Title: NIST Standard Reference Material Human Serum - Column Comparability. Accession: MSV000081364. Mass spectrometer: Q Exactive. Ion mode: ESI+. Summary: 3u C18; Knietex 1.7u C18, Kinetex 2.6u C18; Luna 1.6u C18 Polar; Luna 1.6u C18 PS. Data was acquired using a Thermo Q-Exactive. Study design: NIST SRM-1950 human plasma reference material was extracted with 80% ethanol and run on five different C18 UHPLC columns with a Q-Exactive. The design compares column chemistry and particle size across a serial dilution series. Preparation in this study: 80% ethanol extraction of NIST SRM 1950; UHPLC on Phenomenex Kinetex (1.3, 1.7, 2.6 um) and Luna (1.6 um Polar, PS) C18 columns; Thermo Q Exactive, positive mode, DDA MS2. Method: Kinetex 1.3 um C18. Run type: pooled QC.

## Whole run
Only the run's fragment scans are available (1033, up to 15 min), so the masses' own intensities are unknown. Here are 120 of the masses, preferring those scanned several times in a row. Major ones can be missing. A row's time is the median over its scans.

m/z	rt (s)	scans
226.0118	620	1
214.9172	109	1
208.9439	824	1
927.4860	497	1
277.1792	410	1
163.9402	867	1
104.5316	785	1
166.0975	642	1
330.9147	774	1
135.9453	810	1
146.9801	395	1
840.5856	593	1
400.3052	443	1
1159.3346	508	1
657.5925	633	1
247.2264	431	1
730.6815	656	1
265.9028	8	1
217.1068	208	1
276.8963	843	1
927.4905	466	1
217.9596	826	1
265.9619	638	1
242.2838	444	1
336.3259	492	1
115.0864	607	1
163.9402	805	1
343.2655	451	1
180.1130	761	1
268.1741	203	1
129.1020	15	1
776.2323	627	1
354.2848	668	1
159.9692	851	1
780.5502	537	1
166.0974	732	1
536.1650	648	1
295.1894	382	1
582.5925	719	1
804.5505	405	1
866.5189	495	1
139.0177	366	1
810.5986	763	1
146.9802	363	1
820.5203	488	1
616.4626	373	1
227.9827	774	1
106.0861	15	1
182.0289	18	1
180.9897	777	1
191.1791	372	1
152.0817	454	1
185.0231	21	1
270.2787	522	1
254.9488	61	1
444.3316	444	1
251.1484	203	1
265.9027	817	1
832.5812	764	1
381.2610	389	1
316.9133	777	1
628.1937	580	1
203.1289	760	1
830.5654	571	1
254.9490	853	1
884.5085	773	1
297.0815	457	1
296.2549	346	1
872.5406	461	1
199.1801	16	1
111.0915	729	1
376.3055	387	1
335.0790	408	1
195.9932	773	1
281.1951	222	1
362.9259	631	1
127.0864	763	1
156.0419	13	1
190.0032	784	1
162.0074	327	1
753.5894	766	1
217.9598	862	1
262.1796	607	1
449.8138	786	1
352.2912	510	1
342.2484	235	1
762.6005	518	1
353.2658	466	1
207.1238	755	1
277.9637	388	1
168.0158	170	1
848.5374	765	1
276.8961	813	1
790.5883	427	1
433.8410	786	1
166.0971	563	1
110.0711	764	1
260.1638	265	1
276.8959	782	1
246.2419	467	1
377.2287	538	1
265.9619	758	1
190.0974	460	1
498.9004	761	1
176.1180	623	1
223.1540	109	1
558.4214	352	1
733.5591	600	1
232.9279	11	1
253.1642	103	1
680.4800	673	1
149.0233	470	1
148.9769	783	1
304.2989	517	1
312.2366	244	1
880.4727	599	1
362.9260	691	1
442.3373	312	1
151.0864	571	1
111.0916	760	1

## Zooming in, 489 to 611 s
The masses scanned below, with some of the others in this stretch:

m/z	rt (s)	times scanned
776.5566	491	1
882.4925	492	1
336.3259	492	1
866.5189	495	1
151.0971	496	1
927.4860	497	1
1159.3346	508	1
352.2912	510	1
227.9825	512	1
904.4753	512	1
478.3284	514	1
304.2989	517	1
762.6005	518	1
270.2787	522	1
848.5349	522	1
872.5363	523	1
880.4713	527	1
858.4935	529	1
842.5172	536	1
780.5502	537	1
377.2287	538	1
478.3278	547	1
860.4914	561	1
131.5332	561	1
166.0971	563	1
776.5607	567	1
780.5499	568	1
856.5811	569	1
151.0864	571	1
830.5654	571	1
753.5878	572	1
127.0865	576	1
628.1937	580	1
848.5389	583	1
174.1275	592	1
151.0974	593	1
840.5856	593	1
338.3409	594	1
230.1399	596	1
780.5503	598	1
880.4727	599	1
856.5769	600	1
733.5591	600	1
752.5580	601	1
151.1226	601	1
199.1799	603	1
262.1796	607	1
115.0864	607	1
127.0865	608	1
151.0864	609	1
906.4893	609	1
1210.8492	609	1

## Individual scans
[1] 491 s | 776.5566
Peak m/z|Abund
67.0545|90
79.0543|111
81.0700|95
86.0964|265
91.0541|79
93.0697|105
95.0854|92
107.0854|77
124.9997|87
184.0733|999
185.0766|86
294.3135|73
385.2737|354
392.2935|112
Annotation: Ion formula probably C45H79NO7P+. Estimated probability 0.85. Likely class: Glycerophospholipids.
Peak formulas, by exact mass:
- 67.0545 C5H7+
- 79.0543 C6H7+
- 81.0700 C6H9+
- 86.0964 C5H12N+
- 91.0541 C7H7+
- 93.0697 C7H9+
- 95.0854 C7H11+
- 107.0854 C8H11+
- 124.9997 C2H6O4P+
- 184.0733 C5H15NO4P+
- 385.2737 C25H37O3+

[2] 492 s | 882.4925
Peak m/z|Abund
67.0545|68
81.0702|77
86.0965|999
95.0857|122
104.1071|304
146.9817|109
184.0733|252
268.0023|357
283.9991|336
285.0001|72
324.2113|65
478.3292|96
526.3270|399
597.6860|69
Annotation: Unassigned.

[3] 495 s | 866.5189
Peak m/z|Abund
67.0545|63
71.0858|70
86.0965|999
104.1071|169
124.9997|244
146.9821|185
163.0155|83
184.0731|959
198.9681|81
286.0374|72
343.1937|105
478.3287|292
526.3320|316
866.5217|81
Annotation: No confident match or formula.

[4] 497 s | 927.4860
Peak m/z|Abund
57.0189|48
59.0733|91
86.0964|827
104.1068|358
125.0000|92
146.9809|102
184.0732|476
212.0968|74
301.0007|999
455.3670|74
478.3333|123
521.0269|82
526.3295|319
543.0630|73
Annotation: Not annotated.

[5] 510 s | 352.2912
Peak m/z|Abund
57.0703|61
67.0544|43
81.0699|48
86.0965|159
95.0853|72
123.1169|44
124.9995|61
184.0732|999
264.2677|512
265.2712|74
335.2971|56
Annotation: No annotation.

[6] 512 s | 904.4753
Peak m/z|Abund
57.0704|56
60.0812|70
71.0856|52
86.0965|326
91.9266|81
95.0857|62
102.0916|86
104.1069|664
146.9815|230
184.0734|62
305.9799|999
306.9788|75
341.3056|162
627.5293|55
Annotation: No confident match or formula.

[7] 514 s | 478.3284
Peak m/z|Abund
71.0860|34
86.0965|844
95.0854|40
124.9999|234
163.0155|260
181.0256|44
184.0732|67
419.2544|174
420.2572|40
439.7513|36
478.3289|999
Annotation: Likely the lipid LPC 16:0 (C24H50NO7P, [M+H-H2O]+). Estimated probability 0.81.
Peak formulas, by exact mass:
- 71.0860 C5H11+
- 86.0965 C5H12N+
- 95.0854 C7H11+
- 124.9999 C2H6O4P+
- 163.0155 C5H8O4P+
- 181.0256 C5H10O5P+
- 184.0732 C5H15NO4P+
- 419.2544 C21H40O6P+ (loss of C3H9N)
- 478.3289 C24H49NO6P+ precursor

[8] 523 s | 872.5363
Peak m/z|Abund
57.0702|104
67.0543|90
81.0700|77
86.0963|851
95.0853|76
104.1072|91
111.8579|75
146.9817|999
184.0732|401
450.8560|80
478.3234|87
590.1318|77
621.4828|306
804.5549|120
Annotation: Not annotated.

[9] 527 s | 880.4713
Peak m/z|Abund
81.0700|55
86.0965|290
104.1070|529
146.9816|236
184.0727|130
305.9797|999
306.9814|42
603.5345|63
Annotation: Unknown.

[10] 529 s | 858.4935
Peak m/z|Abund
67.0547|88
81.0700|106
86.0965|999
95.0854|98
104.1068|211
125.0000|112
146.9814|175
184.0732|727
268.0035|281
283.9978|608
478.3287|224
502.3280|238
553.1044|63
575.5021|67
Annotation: Unassigned.

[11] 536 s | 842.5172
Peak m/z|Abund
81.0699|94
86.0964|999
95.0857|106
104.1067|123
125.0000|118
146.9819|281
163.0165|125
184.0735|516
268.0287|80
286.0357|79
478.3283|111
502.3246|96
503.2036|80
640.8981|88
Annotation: No confident match or formula.

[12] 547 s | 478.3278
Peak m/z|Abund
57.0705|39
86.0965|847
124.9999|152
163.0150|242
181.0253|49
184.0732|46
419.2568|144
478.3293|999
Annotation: Likely the lipid LPC 16:0 (C24H50NO7P, [M+H-H2O]+). Estimated probability 0.80.
Peak formulas, by exact mass:
- 57.0705 C4H9+
- 86.0965 C5H12N+
- 124.9999 C2H6O4P+
- 163.0150 C5H8O4P+
- 181.0253 C5H10O5P+
- 184.0732 C5H15NO4P+
- 419.2568 C21H40O6P+ (loss of C3H9N)
- 478.3293 C24H49NO6P+ precursor

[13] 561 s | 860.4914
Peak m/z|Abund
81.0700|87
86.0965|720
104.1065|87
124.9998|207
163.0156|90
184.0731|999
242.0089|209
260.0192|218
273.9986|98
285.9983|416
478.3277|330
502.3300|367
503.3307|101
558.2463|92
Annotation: Unassigned.

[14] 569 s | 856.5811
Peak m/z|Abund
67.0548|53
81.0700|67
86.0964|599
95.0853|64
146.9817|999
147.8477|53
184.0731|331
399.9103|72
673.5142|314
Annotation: Likely the lipid PC 40:6 (C48H84NO8P, [M+Na]+). Estimated probability 0.89.
Peak formulas, by exact mass:
- 67.0548 C5H7+
- 81.0700 C6H9+
- 86.0964 C5H12N+
- 95.0853 C7H11+
- 146.9817 C2H5NaO4P+

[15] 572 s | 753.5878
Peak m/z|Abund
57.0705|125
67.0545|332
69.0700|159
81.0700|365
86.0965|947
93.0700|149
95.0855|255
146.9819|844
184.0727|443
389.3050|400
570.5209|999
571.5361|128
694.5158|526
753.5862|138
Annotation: Composition C41H83N2NaO6P+; not identified further. This scan alone may not settle the call. Estimated probability 0.91.
Peak formulas, by exact mass:
- 57.0705 C4H9+
- 67.0545 C5H7+
- 69.0700 C5H9+
- 81.0700 C6H9+
- 86.0965 C5H12N+
- 93.0700 C7H9+
- 95.0855 C7H11+
- 146.9819 C2H5NaO4P+
- 570.5209 C36H69NNaO2+ (loss of C5H14NO4P)
- 694.5158 C38H74NNaO6P+ (loss of C3H9N)
- 753.5862 C41H83N2NaO6P+ precursor

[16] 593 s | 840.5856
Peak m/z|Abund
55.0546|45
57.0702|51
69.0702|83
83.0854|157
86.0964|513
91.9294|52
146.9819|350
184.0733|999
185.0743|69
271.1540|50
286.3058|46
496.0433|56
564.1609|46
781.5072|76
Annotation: Ion formula probably C48H84NNaO7P+. Estimated probability 0.71. Likely class: Glycerophospholipids.
Peak formulas, by exact mass:
- 55.0546 C4H7+
- 57.0702 C4H9+
- 69.0702 C5H9+
- 83.0854 C6H11+
- 86.0964 C5H12N+
- 146.9819 C2H5NaO4P+

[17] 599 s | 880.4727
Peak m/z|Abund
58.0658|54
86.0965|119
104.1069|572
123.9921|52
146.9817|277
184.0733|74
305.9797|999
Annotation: Unassigned.

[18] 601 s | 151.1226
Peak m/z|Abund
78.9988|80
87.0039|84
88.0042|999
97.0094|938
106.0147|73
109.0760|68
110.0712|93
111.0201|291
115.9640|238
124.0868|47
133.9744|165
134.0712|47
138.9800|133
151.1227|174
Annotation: No confident match or formula.

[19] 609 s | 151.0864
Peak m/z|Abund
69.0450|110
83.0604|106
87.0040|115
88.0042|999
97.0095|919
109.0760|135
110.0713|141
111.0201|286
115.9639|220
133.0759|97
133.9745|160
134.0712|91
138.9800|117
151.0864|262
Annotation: Ion formula probably C8H11N2O+.

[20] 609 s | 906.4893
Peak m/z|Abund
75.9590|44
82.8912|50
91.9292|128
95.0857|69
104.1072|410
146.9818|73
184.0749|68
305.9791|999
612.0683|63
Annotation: Not annotated.

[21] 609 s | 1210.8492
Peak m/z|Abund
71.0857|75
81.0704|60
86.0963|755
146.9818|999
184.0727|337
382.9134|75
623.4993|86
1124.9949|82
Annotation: Not annotated.

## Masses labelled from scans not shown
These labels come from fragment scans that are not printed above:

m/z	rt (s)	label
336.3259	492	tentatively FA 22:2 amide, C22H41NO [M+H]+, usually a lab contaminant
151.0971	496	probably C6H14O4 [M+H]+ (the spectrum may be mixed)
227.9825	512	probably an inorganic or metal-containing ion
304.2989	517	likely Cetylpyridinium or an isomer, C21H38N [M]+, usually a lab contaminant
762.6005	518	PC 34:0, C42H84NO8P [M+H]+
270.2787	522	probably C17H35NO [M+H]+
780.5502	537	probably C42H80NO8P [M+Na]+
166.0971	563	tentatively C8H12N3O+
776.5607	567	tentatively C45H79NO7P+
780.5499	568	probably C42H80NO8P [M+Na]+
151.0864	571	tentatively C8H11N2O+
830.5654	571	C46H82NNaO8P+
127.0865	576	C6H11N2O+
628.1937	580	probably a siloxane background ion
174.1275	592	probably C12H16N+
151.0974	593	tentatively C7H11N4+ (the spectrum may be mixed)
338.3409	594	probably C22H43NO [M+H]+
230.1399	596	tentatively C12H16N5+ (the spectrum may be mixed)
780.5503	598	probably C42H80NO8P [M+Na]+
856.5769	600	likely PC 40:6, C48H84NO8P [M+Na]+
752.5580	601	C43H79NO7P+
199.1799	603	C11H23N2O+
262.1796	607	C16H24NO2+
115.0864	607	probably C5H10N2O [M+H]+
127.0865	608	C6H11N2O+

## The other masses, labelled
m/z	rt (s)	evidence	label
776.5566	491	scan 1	tentatively C45H79NO7P+
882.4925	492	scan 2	unknown
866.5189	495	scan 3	unknown
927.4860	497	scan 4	unknown
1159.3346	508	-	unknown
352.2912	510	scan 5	unknown
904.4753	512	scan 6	unknown
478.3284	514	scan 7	likely LPC 16:0, C24H50NO7P [M+H-H2O]+
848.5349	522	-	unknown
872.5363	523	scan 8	unknown
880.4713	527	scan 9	unknown
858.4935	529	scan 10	unknown
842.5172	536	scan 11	unknown
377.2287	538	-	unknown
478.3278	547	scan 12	likely LPC 16:0, C24H50NO7P [M+H-H2O]+
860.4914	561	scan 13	unknown
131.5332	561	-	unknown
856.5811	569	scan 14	likely PC 40:6, C48H84NO8P [M+Na]+
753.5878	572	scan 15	probably C41H83N2NaO6P+
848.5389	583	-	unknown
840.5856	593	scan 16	tentatively C48H84NNaO7P+
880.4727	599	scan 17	unknown
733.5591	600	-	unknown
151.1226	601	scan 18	unknown
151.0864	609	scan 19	tentatively C8H11N2O+
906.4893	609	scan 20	unknown
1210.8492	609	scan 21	unknown